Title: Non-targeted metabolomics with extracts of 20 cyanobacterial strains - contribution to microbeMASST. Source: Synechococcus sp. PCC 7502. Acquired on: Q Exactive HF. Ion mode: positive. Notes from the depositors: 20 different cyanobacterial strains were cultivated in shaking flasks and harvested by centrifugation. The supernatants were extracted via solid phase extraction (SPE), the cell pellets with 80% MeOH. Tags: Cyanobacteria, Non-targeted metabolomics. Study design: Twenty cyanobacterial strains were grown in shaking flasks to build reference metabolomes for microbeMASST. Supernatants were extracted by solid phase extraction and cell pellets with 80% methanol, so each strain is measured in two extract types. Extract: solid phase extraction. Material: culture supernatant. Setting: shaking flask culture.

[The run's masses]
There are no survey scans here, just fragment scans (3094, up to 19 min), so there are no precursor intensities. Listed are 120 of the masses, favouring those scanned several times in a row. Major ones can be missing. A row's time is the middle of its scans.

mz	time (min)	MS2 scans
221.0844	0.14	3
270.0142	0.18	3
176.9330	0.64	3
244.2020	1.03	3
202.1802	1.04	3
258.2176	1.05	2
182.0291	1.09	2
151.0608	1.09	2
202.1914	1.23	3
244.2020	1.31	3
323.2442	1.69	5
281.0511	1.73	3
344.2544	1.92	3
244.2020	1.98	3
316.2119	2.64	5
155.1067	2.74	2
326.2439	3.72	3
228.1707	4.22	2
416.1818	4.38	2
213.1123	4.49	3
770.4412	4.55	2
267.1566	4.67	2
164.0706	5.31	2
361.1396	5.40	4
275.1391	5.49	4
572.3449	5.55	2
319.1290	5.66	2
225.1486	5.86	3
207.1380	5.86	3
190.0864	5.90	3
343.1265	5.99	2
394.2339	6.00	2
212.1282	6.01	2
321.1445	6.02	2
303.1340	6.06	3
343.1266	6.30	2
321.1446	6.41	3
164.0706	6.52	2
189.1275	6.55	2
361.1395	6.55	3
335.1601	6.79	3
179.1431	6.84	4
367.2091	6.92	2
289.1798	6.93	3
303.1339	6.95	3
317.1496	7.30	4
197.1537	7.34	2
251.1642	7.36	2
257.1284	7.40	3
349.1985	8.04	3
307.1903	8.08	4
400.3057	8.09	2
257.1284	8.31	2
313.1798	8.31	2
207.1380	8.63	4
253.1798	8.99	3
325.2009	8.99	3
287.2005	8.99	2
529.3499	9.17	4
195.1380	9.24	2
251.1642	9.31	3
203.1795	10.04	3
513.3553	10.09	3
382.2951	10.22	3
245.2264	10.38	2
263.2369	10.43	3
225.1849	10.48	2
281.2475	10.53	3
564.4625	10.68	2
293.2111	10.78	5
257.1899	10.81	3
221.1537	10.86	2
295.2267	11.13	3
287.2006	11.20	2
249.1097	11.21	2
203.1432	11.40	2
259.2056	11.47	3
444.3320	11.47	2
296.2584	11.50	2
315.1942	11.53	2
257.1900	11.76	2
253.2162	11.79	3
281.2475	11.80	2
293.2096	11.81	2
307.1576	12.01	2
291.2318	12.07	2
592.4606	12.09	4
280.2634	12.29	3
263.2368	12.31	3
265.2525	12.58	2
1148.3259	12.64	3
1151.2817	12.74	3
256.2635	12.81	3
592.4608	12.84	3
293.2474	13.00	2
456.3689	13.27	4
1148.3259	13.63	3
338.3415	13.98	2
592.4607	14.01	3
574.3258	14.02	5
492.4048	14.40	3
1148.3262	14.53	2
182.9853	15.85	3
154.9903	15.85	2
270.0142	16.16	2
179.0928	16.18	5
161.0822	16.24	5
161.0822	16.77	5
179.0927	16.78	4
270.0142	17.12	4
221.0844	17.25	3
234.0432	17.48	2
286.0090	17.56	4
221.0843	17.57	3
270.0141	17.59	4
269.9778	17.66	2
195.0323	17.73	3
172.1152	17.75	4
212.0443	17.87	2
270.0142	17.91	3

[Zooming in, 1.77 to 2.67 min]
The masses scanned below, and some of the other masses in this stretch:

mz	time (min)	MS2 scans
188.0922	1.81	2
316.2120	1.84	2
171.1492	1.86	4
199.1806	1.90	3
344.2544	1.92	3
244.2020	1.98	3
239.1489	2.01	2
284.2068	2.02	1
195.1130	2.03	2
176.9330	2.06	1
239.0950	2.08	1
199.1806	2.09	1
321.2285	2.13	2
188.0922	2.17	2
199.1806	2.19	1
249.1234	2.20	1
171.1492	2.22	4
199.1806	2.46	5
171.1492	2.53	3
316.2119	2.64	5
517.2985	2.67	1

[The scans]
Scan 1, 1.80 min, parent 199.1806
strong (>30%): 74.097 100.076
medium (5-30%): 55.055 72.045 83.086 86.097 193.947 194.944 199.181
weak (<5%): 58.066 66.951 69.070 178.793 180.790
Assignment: Assigned ions: 100.076 C5H10NO+, 74.097 C4H12N+. Likely formula C11H22N2O ([M+H]+, ion C11H23N2O+). Class: Organic carbonic acids and derivatives.
Structure candidates for C11H22N2O [M+H]+, most likely first:
  20% 3-cyclohexyl-1,1-diethylurea, CCN(CC)C(=O)NC1CCCCC1
  80% something else

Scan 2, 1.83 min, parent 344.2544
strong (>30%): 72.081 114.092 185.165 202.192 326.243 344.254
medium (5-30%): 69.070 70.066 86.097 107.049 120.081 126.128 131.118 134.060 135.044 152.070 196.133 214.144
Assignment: Fragments: 214.144 C11H20NO3+, 202.192 C10H24N3O+, 185.165 C10H21N2O+, 126.128 C8H16N+, 114.092 C6H12NO+, 72.081 C4H10N+. Likely formula C17H33N3O4 ([M+H]+, ion C17H34N3O4+). Class: Fatty Acyls.

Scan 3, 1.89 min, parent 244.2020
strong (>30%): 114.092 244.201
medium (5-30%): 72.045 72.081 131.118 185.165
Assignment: Composition C12H26N3O2+; not identified further.

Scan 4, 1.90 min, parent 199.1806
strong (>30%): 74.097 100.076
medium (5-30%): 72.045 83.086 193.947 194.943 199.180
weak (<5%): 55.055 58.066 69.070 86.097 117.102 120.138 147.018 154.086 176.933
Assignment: Likely formula C11H22N2O ([M+H]+, ion C11H23N2O+).
Structure candidates for C11H22N2O [M+H]+, most likely first:
  20% 3-cyclohexyl-1,1-diethylurea, CCN(CC)C(=O)NC1CCCCC1
  80% something else

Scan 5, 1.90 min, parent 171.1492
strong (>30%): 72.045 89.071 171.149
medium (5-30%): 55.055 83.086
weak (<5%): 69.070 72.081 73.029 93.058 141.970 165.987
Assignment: Likely formula C9H18N2O ([M+H]+, ion C9H19N2O+).
Structure candidates for C9H18N2O [M+H]+, most likely first:
  28% 3-Cyclohexyl-1,1-dimethylurea, CN(C)C(=O)NC1CCCCC1
  72% something else

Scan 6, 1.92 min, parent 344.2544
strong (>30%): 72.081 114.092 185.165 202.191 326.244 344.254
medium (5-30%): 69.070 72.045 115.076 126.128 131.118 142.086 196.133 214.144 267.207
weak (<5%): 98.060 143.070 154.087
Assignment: Assigned ions: 185.165 C10H21N2O+, 114.092 C6H12NO+, 72.081 C4H10N+. Likely formula C17H33N3O4 ([M+H]+, ion C17H34N3O4+).

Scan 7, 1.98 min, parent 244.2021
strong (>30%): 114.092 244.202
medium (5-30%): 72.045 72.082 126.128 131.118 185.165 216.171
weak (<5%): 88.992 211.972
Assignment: Assigned ions: 185.165 C10H21N2O+, 131.118 C6H15N2O+, 126.128 C8H16N+, 114.092 C6H12NO+, 72.082 C4H10N+, 72.045 C3H6NO+. Composition C12H26N3O2+; not identified further.

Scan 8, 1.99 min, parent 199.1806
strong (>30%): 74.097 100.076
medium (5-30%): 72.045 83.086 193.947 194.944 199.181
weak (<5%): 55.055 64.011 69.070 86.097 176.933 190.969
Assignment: Fragments: 100.076 C5H10NO+, 74.097 C4H12N+. Likely formula C11H22N2O ([M+H]+, ion C11H23N2O+).
Structure candidates for C11H22N2O [M+H]+, most likely first:
  20% 3-cyclohexyl-1,1-diethylurea, CCN(CC)C(=O)NC1CCCCC1
  80% something else

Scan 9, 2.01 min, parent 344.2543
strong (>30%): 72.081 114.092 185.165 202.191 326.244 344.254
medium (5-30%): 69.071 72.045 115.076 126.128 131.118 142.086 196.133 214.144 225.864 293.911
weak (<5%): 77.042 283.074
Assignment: Fragments: 202.191 C10H24N3O+, 185.165 C10H21N2O+, 114.092 C6H12NO+, 72.081 C4H10N+. Likely formula C17H33N3O4 ([M+H]+, ion C17H34N3O4+).

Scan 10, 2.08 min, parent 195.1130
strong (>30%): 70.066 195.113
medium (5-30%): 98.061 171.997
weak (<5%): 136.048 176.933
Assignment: Assigned product ions: 98.061 C5H8NO+, 70.066 C4H8N+. Likely formula C10H14N2O2 ([M+H]+, ion C10H15N2O2+).
Structure candidates for C10H14N2O2 [M+H]+, most likely first:
  43% O=C1C2CCCN2C(=O)C2CCCN12
  57% something else

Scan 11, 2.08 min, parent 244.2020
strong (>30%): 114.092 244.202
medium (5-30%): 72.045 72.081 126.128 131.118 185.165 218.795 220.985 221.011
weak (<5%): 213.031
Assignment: Composition C12H26N3O2+; not identified further. Class: Carboxylic acids and derivatives.

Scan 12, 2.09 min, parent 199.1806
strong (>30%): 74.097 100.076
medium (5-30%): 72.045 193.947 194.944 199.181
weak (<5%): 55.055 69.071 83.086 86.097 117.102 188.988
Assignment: Likely formula C11H22N2O ([M+H]+, ion C11H23N2O+).
Structure candidates for C11H22N2O [M+H]+, most likely first:
  20% 3-cyclohexyl-1,1-diethylurea, CCN(CC)C(=O)NC1CCCCC1
  80% something else

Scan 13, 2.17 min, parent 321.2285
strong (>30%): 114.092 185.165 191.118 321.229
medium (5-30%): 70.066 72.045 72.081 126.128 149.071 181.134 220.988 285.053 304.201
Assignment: Assigned ions: 191.118 C11H15N2O+, 185.165 C10H21N2O+. Likely formula C17H28N4O2 ([M+H]+, ion C17H29N4O2+).

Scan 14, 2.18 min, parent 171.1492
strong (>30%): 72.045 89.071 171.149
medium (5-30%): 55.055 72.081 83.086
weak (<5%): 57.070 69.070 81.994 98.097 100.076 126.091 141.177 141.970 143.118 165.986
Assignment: Likely formula C9H18N2O ([M+H]+, ion C9H19N2O+).
Structure candidates for C9H18N2O [M+H]+, most likely first:
  38% 3-Cyclohexyl-1,1-dimethylurea, CN(C)C(=O)NC1CCCCC1
  62% something else

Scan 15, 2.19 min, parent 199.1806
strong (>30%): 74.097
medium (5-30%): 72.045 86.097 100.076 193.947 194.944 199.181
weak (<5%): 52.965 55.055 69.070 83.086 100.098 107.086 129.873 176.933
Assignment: Likely formula C11H22N2O ([M+H]+, ion C11H23N2O+).
Structure candidates for C11H22N2O [M+H]+, most likely first:
  20% 3-cyclohexyl-1,1-diethylurea, CCN(CC)C(=O)NC1CCCCC1
  80% something else

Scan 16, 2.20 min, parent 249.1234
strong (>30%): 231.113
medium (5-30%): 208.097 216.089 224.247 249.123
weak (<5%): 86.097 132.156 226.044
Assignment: Likely formula C13H16N2O3 ([M+H]+, ion C13H17N2O3+).

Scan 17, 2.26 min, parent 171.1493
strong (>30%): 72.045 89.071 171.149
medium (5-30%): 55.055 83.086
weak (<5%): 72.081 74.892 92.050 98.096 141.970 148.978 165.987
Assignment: Likely formula C9H18N2O ([M+H]+, ion C9H19N2O+).
Structure candidates for C9H18N2O [M+H]+, most likely first:
  28% 3-Cyclohexyl-1,1-dimethylurea, CN(C)C(=O)NC1CCCCC1
  72% something else

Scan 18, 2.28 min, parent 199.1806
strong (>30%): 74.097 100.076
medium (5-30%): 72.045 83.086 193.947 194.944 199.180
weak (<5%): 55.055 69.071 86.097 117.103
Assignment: Likely formula C11H22N2O ([M+H]+, ion C11H23N2O+).
Structure candidates for C11H22N2O [M+H]+, most likely first:
  20% 3-cyclohexyl-1,1-diethylurea, CCN(CC)C(=O)NC1CCCCC1
  80% something else

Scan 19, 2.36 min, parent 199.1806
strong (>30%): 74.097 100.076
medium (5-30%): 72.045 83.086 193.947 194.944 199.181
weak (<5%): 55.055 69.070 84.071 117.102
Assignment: Likely formula C11H22N2O ([M+H]+, ion C11H23N2O+).
Structure candidates for C11H22N2O [M+H]+, most likely first:
  20% 3-cyclohexyl-1,1-diethylurea, CCN(CC)C(=O)NC1CCCCC1
  80% something else

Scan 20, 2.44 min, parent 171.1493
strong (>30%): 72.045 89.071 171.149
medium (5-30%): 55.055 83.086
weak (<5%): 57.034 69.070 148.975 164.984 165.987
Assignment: Peaks explained: 89.071 C3H9N2O+, 72.045 C3H6NO+. Likely formula C9H18N2O ([M+H]+, ion C9H19N2O+).
Structure candidates for C9H18N2O [M+H]+, most likely first:
  28% 3-Cyclohexyl-1,1-dimethylurea, CN(C)C(=O)NC1CCCCC1
  72% something else

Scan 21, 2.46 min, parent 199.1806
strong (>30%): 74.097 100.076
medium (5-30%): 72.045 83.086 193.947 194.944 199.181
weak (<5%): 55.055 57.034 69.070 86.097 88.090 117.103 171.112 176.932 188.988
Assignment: Likely formula C11H22N2O ([M+H]+, ion C11H23N2O+).
Structure candidates for C11H22N2O [M+H]+, most likely first:
  20% 3-cyclohexyl-1,1-diethylurea, CCN(CC)C(=O)NC1CCCCC1
  80% something else

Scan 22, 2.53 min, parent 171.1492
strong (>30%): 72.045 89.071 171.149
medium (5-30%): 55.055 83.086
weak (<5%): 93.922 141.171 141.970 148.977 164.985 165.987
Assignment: Assigned ions: 89.071 C3H9N2O+, 72.045 C3H6NO+. Likely formula C9H18N2O ([M+H]+, ion C9H19N2O+).
Structure candidates for C9H18N2O [M+H]+, most likely first:
  28% 3-Cyclohexyl-1,1-dimethylurea, CN(C)C(=O)NC1CCCCC1
  72% something else

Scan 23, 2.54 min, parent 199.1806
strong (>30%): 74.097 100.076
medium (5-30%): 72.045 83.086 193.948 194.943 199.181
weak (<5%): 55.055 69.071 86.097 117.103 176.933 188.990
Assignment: Likely formula C11H22N2O ([M+H]+, ion C11H23N2O+).
Structure candidates for C11H22N2O [M+H]+, most likely first:
  20% 3-cyclohexyl-1,1-diethylurea, CCN(CC)C(=O)NC1CCCCC1
  80% something else

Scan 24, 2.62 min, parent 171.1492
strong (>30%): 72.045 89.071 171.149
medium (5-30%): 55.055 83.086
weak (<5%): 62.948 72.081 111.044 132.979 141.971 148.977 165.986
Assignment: Likely formula C9H18N2O ([M+H]+, ion C9H19N2O+).
Structure candidates for C9H18N2O [M+H]+, most likely first:
  28% 3-Cyclohexyl-1,1-dimethylurea, CN(C)C(=O)NC1CCCCC1
  72% something else

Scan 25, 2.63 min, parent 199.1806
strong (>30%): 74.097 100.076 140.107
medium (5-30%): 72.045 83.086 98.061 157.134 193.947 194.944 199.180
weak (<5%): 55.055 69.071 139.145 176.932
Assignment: Assigned ions: 157.134 C8H17N2O+, 140.107 C8H14NO+, 100.076 C5H10NO+, 74.097 C4H12N+. Likely formula C11H22N2O ([M+H]+, ion C11H23N2O+).
Structure candidates for C11H22N2O [M+H]+, most likely first:
  20% 3-cyclohexyl-1,1-diethylurea, CCN(CC)C(=O)NC1CCCCC1
  80% something else

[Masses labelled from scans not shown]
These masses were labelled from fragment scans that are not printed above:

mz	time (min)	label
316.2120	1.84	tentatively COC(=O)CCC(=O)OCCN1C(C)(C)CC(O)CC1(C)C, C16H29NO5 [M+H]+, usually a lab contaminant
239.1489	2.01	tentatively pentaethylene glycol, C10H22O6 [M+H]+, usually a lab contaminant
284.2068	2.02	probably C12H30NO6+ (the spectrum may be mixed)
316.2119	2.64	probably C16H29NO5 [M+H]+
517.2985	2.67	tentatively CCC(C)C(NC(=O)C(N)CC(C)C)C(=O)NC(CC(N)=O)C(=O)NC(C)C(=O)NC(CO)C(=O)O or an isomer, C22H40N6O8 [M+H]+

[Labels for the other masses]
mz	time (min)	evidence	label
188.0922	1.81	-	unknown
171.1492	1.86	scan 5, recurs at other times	probably C9H18N2O [M+H]+ (perhaps background, or a peak's tail)
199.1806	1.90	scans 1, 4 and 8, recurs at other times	probably C11H22N2O [M+H]+ (perhaps background, or a peak's tail)
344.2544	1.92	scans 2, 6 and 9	probably C17H33N3O4 [M+H]+
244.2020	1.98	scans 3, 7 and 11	C12H26N3O2+
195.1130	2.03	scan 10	probably C10H14N2O2 [M+H]+
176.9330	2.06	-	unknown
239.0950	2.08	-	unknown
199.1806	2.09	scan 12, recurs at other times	probably C11H22N2O [M+H]+ (perhaps background, or a peak's tail)
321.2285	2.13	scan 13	probably C17H28N4O2 [M+H]+
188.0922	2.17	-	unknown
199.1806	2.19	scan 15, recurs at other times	probably C11H22N2O [M+H]+ (perhaps background, or a peak's tail)
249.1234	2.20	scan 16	probably C13H16N2O3 [M+H]+
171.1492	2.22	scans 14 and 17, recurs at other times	probably C9H18N2O [M+H]+ (perhaps background, or a peak's tail)
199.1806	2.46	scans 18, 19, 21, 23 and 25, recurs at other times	probably C11H22N2O [M+H]+ (perhaps background, or a peak's tail)
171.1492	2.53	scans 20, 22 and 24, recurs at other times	probably C9H18N2O [M+H]+ (perhaps background, or a peak's tail)